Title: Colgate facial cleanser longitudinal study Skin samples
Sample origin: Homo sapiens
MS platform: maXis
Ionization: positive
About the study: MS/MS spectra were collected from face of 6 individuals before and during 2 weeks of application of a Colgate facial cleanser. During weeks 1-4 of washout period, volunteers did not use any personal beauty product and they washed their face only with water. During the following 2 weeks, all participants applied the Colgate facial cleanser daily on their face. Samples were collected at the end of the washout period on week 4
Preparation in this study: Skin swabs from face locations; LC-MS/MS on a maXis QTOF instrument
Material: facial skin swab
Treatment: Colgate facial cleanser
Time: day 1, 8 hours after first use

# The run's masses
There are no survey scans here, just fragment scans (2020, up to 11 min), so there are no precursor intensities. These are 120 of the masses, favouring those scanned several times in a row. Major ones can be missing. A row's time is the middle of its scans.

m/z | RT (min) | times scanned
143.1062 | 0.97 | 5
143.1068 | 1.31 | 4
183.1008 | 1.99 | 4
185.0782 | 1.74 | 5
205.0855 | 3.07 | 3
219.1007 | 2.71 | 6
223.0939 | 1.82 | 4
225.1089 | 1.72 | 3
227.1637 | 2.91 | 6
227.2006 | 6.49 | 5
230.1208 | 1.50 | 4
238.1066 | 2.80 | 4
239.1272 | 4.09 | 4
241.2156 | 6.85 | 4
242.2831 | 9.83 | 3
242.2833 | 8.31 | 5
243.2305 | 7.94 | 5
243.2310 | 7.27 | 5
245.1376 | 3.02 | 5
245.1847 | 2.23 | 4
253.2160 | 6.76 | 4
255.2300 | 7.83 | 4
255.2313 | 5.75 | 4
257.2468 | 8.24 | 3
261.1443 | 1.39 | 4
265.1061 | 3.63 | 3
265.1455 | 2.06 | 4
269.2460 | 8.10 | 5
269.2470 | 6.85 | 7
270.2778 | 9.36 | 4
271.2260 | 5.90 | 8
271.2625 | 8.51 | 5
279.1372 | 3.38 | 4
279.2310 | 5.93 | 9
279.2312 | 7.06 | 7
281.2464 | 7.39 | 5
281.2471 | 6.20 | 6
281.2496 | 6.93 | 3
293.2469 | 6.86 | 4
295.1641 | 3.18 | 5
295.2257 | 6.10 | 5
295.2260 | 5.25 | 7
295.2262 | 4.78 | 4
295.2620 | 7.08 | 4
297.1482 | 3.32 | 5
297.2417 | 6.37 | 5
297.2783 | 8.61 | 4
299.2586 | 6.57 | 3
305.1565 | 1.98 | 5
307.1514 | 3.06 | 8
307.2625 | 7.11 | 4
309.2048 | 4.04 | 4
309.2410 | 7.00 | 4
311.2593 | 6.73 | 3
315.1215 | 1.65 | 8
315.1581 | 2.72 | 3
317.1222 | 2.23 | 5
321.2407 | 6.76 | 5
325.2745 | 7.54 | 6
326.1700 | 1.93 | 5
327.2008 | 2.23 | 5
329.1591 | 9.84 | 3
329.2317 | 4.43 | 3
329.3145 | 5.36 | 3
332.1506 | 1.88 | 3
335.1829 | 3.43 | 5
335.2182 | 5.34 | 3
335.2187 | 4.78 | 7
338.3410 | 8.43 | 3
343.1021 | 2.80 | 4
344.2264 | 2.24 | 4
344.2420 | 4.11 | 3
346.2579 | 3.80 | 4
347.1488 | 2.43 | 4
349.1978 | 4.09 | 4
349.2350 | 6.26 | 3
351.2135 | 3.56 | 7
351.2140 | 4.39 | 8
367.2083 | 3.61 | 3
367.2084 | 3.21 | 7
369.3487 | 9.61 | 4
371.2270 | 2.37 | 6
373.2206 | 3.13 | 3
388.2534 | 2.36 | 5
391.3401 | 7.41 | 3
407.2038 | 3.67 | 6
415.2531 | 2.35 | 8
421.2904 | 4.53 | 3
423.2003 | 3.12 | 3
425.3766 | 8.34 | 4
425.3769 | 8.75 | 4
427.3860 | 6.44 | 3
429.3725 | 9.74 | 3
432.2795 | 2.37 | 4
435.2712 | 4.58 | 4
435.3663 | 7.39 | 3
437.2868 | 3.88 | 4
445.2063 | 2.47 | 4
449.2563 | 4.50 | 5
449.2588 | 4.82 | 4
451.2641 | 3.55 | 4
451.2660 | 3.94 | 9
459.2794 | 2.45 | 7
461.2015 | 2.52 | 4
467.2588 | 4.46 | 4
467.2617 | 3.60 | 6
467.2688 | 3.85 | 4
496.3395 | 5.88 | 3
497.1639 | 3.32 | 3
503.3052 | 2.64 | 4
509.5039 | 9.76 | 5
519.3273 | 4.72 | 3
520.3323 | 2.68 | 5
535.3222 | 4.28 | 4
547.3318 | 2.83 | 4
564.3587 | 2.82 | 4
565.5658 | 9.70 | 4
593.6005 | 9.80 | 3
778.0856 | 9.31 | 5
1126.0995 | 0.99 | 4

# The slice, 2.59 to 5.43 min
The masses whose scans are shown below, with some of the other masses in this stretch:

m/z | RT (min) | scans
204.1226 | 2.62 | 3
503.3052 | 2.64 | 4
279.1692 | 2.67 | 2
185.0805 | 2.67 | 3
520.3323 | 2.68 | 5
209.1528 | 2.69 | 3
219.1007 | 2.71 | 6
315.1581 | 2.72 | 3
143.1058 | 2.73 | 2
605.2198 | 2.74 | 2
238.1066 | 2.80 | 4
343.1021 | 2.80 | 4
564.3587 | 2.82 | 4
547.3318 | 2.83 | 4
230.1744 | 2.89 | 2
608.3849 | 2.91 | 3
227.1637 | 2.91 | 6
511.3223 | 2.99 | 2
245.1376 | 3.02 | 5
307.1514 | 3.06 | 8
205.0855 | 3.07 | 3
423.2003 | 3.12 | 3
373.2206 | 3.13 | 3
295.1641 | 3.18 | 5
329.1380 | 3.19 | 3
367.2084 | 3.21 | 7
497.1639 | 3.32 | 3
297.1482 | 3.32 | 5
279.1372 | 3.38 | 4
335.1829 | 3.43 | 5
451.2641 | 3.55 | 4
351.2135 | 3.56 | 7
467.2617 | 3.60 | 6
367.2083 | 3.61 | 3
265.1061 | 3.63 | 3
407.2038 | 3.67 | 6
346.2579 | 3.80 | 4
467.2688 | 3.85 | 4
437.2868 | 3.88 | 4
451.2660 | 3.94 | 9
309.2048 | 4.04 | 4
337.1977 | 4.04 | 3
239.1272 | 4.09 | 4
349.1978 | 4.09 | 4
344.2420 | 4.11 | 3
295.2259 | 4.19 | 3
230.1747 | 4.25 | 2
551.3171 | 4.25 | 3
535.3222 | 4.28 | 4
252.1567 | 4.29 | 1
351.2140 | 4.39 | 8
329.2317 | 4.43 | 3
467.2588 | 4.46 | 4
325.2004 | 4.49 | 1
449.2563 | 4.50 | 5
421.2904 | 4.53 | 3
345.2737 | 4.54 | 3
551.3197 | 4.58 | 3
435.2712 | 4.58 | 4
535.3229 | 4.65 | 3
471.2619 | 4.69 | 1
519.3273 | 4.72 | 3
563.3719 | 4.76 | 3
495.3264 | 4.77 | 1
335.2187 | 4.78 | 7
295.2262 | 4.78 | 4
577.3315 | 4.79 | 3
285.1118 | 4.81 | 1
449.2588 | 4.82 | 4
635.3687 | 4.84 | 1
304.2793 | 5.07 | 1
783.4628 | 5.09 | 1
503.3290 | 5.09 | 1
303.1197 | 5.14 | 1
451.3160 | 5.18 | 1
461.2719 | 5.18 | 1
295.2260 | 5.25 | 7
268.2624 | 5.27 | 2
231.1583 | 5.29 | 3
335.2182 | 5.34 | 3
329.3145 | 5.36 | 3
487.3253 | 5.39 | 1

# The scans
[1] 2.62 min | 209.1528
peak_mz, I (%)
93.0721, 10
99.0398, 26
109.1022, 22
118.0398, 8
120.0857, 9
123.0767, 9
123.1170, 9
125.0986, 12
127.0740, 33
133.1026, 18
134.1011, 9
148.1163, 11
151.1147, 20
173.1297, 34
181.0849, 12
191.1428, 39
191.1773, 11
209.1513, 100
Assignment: Likely formula C13H20O2 ([M+H]+, ion C13H21O2+).

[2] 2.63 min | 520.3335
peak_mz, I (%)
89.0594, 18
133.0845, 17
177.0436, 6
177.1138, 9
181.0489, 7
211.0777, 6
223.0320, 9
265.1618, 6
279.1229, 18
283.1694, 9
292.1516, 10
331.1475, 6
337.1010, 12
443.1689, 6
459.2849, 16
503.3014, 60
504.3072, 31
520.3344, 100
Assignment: Likely undecaethylene glycol, OCCOCCOCCOCCOCCOCCOCCOCCOCCOCCOCCO or a close isomer (C22H46O12, [M+NH4]+).
Annotated peaks: 520.3344 C22H50NO12+ precursor; 503.3014 C22H47O12+ loss of NH3; 283.1694 C19H23O2+; 265.1618 C12H25O6+; 181.0489 C9H9O4+; 133.0845 C6H13O3+; 89.0594 C4H9O2+
Chance of each structure for C22H46O12 [M+NH4]+: undecaethylene glycol, OCCOCCOCCOCCOCCOCCOCCOCCOCCOCCOCCO, p=43%; not listed, p=57%

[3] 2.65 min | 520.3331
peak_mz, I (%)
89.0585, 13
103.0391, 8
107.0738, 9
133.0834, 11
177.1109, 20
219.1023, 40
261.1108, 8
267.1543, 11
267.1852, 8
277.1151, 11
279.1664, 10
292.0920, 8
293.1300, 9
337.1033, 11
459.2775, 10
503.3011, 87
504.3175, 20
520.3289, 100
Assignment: Composition C22H50NO12+; not identified further. This scan alone may not settle the call.
Annotated peaks: 520.3289 C22H50NO12+ precursor; 503.3011 C22H47O12+ loss of NH3; 459.2775 C20H43O11+ loss of C2H7NO; 261.1108 C15H17O4+; 177.1109 C8H17O4+; 103.0391 C4H7O3+; 89.0585 C4H9O2+

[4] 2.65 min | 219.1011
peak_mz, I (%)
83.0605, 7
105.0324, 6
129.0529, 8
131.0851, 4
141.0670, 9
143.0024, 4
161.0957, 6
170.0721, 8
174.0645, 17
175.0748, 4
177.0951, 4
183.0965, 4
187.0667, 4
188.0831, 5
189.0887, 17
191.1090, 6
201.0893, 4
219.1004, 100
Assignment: Composition C13H15O3+; not identified further.

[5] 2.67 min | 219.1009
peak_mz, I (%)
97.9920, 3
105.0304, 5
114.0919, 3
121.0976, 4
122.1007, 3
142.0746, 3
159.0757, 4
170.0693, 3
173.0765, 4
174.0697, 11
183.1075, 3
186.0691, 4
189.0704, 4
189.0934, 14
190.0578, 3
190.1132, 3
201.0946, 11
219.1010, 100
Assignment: Composition C13H15O3+; not identified further. This scan alone may not settle the call.

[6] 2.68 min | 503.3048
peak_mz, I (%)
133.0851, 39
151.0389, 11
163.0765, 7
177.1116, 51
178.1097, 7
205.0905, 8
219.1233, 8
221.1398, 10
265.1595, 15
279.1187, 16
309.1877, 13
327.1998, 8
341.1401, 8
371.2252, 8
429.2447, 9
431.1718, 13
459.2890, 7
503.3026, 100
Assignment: Elutes with scan 2, and the two masses fit one molecule, C22H46O12, as [M+NH4]+ there and [M+H]+ here. Likely undecaethylene glycol, OCCOCCOCCOCCOCCOCCOCCOCCOCCOCCOCCO (C22H46O12, [M+H]+).

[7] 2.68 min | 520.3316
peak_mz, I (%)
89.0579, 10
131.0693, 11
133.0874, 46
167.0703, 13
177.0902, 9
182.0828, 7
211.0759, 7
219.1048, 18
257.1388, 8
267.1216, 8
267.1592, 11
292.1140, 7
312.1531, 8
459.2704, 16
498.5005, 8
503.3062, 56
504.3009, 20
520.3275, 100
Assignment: Best ion formula, uncertain: C22H50NO12+.
Annotated peaks: 520.3275 C22H50NO12+ precursor; 504.3009 C21H46NO12+ loss of CH4; 503.3062 C22H47O12+ loss of NH3; 267.1592 C15H23O4+; 267.1216 C14H19O5+; 177.0902 C11H13O2+; 167.0703 C9H11O3+; 131.0693 C6H11O3+; 89.0579 C4H9O2+

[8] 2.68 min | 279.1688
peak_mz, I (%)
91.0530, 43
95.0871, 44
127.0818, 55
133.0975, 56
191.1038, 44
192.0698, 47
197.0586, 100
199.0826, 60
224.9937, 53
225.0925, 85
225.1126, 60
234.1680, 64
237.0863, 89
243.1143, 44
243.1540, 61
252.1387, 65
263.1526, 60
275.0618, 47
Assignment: Composition C15H23N2O3+; not identified further. This scan alone may not settle the call.

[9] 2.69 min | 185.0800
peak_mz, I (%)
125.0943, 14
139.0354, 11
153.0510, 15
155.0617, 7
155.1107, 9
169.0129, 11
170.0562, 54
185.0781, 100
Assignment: Best ion formula, uncertain: C9H13O4+.
Chance of each structure for C9H12O4 [M+H]+: ubiquinol-0, COc1c(O)cc(C)c(O)c1OC, p=27%; 4-ethyl-5-methoxybenzene-1,2,3-triol, CCc1c(OC)cc(O)c(O)c1O, p=3%; not listed, p=70%

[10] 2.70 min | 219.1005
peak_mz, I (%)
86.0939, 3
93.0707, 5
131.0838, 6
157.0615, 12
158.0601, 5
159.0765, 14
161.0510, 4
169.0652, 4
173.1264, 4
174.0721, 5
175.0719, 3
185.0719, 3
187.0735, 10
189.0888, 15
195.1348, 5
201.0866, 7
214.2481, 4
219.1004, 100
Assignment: Likely formula C13H14O3 ([M+H]+, ion C13H15O3+).

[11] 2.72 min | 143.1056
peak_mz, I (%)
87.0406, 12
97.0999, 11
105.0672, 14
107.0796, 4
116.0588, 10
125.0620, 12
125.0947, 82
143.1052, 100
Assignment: Likely formula C8H14O2 ([M+H]+, ion C8H15O2+). This scan alone may not settle the call.
Annotated peaks: 143.1052 C8H15O2+ precursor; 125.0947 C8H13O+ loss of H2O; 97.0999 C7H13+ loss of CH2O2
Chance of each structure for C8H14O2 [M+H]+: CCCC1CCCC(=O)O1, p=20%; 5-hydroxyoct-3-enal, CCCC(O)C=CCC=O, p=8%; gamma-Octanolactone, CCCCC1CCC(=O)O1, p=8%; not listed, p=64%

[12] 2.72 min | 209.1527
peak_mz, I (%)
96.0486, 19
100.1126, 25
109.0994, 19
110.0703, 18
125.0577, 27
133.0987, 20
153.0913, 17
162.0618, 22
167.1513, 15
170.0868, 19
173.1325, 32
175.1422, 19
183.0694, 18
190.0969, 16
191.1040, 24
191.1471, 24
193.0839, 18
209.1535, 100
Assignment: Likely formula C13H20O2 ([M+H]+, ion C13H21O2+).

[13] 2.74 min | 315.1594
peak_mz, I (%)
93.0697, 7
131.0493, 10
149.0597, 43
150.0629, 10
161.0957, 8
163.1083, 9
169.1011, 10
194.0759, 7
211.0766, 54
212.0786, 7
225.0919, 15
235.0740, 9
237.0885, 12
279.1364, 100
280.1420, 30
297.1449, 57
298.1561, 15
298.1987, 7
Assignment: Likely formula C19H22O4 ([M+H]+, ion C19H23O4+).
Annotated peaks: 297.1449 C19H21O3+ loss of H2O; 279.1364 C19H19O2+ loss of 2 H2O; 237.0885 C16H13O2+; 235.0740 C16H11O2+; 169.1011 C13H13+; 161.0957 C11H13O+; 149.0597 C9H9O2+; 131.0493 C9H7O+; 93.0697 C7H9+

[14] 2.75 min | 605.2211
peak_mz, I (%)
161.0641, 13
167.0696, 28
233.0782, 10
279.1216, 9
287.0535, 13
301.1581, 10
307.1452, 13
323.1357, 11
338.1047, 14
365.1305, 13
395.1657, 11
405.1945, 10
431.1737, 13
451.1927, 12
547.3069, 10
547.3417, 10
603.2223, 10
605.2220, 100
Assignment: Best ion formula, uncertain: C28H38NaO13+. This scan alone may not settle the call.
Annotated peaks: 605.2220 C28H38NaO13+ precursor; 431.1737 C16H31O13+; 287.0535 C15H11O6+; 279.1216 C15H19O5+; 167.0696 C9H11O3+

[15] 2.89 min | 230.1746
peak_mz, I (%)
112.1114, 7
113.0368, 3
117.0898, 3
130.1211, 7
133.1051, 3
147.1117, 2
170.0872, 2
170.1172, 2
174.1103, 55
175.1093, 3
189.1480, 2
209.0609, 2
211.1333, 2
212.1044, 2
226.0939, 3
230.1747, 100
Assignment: Likely Icaridin, CCC(C)OC(=O)N1CCCCC1CCO (C12H23NO3, [M+H]+). Class: Piperidines.
Annotated peaks: 230.1747 C12H24NO3+ precursor; 189.1480 C10H21O3+ loss of C2H3N; 174.1103 C8H16NO3+ from *OC(=O)N1CCCCC1CCO; 130.1211 C7H16NO+ from *N1CCCCC1CCO; 117.0898 C6H13O2+; 112.1114 C7H14N+
Chance of each structure for C12H23NO3 [M+H]+: Icaridin, CCC(C)OC(=O)N1CCCCC1CCO, p=78%; not listed, p=22%

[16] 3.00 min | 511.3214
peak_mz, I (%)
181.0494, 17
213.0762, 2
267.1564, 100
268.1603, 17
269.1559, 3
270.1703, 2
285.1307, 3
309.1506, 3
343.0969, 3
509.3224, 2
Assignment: Composition C26H48NaO8+; not identified further. This scan alone may not settle the call.
Annotated peaks: 181.0494 C9H9O4+

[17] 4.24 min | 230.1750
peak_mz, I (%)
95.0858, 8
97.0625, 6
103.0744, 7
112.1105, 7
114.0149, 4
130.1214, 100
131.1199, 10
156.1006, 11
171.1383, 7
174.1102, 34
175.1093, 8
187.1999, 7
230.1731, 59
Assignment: C12H23NO3, seen as [M+H]+; assigned to Icaridin, CCC(C)OC(=O)N1CCCCC1CCO. Class: Piperidines.
Annotated peaks: 230.1731 C12H24NO3+ precursor; 174.1102 C8H16NO3+ from *OC(=O)N1CCCCC1CCO; 171.1383 C10H19O2+ loss of C2H5NO; 156.1006 C8H14NO2+ from *C(=O)N1CCCCC1CCO; 130.1214 C7H16NO+ from *N1CCCCC1CCO; 112.1105 C7H14N+; 103.0744 C5H11O2+ from *C(=O)OC(C)CC; 95.0858 C7H11+
Chance of each structure for C12H23NO3 [M+H]+: Icaridin, CCC(C)OC(=O)N1CCCCC1CCO, p=94%; not listed, p=6%

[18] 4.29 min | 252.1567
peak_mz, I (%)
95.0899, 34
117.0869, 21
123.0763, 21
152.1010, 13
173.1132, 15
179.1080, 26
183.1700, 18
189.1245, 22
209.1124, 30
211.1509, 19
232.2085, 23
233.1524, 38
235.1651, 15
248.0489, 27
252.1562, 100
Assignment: Comes out with scan 17, and the two masses fit one molecule, C12H23NO3, as [M+H]+ there and [M+Na]+ here. That would make the ion C12H23NNaO3+.

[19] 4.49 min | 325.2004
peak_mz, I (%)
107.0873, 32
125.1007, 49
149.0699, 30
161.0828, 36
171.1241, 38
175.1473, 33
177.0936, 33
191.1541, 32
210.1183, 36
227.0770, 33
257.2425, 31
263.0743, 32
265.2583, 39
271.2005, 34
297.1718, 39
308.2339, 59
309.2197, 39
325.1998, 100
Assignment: Best ion formula, uncertain: C18H29O5+. Another ion of the same compound would help confirm this. Much of the strong signal is not assigned to this ion.

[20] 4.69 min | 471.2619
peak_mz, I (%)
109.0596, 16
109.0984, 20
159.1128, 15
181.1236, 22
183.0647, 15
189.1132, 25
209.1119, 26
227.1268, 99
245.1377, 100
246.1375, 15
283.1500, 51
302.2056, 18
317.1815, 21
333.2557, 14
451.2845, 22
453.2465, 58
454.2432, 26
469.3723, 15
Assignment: Unassigned.

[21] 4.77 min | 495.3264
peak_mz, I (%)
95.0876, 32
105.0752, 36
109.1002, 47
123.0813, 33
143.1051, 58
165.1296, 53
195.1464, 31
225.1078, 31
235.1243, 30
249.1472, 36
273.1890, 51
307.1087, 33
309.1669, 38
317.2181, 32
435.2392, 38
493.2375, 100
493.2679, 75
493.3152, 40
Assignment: Best ion formula, uncertain: C28H47O7+. This scan alone may not settle the call. Much of the strong signal is not assigned to this ion.

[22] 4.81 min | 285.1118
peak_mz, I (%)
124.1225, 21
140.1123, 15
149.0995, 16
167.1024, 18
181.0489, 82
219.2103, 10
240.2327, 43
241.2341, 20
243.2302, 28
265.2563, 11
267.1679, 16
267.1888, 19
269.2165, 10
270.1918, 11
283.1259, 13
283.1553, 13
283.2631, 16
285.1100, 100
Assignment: Likely formula C17H16O4 ([M+H]+, ion C17H17O4+). Much of the strong signal is not assigned to this ion.

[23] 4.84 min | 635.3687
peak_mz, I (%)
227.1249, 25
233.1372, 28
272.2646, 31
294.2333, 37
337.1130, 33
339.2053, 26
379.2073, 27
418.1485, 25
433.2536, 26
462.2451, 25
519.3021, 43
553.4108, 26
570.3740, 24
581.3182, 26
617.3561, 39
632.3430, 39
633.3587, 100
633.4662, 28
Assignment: Neutral losses: H2O to 617.3561.

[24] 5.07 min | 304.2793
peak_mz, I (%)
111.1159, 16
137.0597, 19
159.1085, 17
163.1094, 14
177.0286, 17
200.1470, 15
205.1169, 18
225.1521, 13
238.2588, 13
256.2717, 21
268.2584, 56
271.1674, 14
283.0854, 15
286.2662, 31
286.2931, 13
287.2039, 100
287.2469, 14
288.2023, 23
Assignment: Neutral losses: H2O to 286.2662, 2 H2O to 268.2584.

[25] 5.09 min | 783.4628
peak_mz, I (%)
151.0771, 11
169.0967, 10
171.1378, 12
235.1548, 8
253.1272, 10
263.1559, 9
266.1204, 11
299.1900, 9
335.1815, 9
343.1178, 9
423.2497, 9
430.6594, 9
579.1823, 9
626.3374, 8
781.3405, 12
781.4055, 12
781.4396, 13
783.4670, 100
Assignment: Best ion formula, uncertain: C36H72NaO16+. Another ion of the same compound would help confirm this.

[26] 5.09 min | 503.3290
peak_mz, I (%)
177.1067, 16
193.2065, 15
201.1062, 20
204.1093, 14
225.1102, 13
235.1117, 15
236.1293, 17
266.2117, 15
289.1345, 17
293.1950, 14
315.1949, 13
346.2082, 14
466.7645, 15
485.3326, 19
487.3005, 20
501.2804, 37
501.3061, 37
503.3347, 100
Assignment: Best ion formula, uncertain: C28H48NaO6+. This scan alone may not settle the call. Much of the strong signal is not assigned to this ion.

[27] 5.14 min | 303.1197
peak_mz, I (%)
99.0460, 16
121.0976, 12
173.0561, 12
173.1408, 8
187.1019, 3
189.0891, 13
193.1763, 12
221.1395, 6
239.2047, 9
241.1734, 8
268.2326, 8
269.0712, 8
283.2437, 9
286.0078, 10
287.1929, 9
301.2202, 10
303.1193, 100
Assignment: Best ion formula, uncertain: C15H20NaO5+. Another ion of the same compound would help confirm this.

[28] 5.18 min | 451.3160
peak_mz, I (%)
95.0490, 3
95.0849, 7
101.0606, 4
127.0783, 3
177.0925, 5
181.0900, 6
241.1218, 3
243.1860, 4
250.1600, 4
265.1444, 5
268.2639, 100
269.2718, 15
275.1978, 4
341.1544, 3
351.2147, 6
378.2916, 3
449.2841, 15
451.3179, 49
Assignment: Best ion formula, uncertain: C22H47N2O5S+. This scan alone may not settle the call.
Annotated peaks: 451.3179 C22H47N2O5S+ precursor; 268.2639 C17H34NO+; 265.1444 C12H25O4S+; 177.0925 C8H17O2S+; 95.0849 C7H11+
Chance of each structure for C22H46N2O5S [M+H]+: CCCCCCCCCCCCCC(=O)NCCC[N+](C)(C)CC(O)CS(=O)(=O)[O-], p=24%; not listed, p=76%

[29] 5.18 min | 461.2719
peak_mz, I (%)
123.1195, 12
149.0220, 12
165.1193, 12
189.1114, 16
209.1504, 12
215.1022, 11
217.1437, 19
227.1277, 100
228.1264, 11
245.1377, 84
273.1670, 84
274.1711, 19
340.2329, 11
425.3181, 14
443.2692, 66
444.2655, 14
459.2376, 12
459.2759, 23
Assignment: Likely formula C23H40O9 ([M+H]+, ion C23H41O9+). This scan alone may not settle the call.
Annotated peaks: 273.1670 C14H25O5+; 245.1377 C12H21O5+; 227.1277 C12H19O4+; 217.1437 C11H21O4+; 189.1114 C9H17O4+; 149.0220 C8H5O3+

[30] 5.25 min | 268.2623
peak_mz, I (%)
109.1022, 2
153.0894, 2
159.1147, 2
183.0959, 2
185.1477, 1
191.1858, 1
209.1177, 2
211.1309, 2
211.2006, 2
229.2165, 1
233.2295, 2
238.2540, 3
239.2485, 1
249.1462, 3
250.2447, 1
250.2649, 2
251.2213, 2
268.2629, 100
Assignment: Best ion formula, uncertain: C17H34NO+. This scan alone may not settle the call.

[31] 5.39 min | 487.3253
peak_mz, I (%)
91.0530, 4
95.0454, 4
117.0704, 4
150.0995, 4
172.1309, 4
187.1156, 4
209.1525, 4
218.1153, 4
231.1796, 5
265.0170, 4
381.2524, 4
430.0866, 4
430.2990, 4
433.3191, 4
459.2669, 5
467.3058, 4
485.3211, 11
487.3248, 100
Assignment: Best ion formula, uncertain: C24H48NaO8+. Another ion of the same compound would help confirm this.

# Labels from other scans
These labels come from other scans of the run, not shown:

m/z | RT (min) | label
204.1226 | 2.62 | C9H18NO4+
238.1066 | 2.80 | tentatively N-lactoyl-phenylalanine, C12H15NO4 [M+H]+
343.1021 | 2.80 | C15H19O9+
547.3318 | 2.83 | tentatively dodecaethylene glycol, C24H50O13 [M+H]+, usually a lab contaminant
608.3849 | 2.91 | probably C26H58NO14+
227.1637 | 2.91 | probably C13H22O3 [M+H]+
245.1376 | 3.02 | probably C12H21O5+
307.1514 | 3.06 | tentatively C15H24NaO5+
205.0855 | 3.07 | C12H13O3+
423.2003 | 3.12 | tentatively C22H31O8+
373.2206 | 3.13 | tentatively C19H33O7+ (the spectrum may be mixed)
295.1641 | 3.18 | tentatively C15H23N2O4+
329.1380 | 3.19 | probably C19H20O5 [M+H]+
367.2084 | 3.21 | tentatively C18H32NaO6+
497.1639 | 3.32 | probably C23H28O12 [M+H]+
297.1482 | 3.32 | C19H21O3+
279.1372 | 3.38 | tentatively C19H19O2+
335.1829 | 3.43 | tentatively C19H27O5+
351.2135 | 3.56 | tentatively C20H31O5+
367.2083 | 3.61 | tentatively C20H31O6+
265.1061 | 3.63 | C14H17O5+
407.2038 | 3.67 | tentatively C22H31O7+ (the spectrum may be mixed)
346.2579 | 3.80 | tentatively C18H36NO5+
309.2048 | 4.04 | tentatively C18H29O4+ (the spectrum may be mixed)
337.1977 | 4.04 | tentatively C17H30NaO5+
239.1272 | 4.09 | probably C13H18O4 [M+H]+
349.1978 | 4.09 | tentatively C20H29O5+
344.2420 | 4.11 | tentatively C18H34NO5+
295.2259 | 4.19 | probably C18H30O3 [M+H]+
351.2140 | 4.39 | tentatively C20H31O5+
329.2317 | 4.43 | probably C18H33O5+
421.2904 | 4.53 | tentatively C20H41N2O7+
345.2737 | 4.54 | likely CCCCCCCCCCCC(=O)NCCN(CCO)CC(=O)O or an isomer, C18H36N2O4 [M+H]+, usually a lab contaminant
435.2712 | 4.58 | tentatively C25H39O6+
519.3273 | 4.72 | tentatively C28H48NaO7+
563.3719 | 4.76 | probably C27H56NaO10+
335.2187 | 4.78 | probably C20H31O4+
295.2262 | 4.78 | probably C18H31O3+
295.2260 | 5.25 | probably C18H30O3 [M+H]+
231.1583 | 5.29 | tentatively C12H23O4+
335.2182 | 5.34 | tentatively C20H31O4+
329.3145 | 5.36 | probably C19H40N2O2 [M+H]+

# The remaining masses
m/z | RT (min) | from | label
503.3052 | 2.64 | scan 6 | likely undecaethylene glycol, C22H46O12 [M+H]+, usually a lab contaminant
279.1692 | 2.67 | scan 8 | probably C15H23N2O3+
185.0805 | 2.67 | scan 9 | tentatively C9H13O4+
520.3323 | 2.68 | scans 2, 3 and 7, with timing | probably [M+NH4]+ of the molecule that gives 503.3052 (likely undecaethylene glycol), usually a lab contaminant
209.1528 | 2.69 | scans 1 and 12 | probably C13H20O2 [M+H]+
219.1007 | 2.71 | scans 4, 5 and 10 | probably C13H14O3 [M+H]+
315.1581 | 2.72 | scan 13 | probably C19H22O4 [M+H]+
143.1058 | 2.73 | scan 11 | probably C8H14O2 [M+H]+
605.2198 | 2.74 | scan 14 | tentatively C28H38NaO13+
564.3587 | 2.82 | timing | probably [M+NH4]+ of the molecule that gives 547.3318 (tentatively dodecaethylene glycol), usually a lab contaminant
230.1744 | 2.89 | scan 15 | likely Icaridin, C12H23NO3 [M+H]+
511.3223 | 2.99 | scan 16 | probably C26H48NaO8+
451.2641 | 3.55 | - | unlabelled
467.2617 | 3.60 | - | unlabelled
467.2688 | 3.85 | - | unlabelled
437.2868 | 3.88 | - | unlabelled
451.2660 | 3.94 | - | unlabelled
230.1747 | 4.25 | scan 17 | Icaridin, C12H23NO3 [M+H]+
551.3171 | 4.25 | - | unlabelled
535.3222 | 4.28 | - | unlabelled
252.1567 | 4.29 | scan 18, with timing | probably [M+Na]+ of the molecule that gives 230.1747 (Icaridin)
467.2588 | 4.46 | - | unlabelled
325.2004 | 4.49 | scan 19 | tentatively C18H29O5+ (the spectrum may be mixed)
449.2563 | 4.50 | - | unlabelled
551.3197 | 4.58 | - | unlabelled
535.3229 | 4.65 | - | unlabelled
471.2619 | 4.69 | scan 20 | unlabelled
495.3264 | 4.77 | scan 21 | tentatively C28H47O7+ (the spectrum may be mixed)
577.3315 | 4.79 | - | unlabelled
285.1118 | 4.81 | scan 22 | probably C17H16O4 [M+H]+ (the spectrum may be mixed)
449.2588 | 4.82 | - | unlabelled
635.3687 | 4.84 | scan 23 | unlabelled
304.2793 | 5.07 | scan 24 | unlabelled
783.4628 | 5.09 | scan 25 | tentatively C36H72NaO16+
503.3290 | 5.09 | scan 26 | tentatively C28H48NaO6+ (the spectrum may be mixed)
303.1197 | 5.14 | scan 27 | tentatively C15H20NaO5+
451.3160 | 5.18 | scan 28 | tentatively C22H47N2O5S+
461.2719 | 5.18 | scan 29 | probably C23H40O9 [M+H]+
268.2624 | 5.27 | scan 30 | tentatively C17H34NO+
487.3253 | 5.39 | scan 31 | tentatively C24H48NaO8+

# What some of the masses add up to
- At 2.64 min, 2 masses probably come from one molecule, likely undecaethylene glycol (C22H46O12), usually a lab contaminant: 503.3052 [M+H]+ and 520.3323 [M+NH4]+.
- At 2.83 min, 2 masses probably come from one molecule, tentatively dodecaethylene glycol (C24H50O13), usually a lab contaminant: 547.3318 [M+H]+ and 564.3587 [M+NH4]+.
- At 4.25 min, 2 masses probably come from one molecule, Icaridin (C12H23NO3): 230.1747 [M+H]+ and 252.1567 [M+Na]+.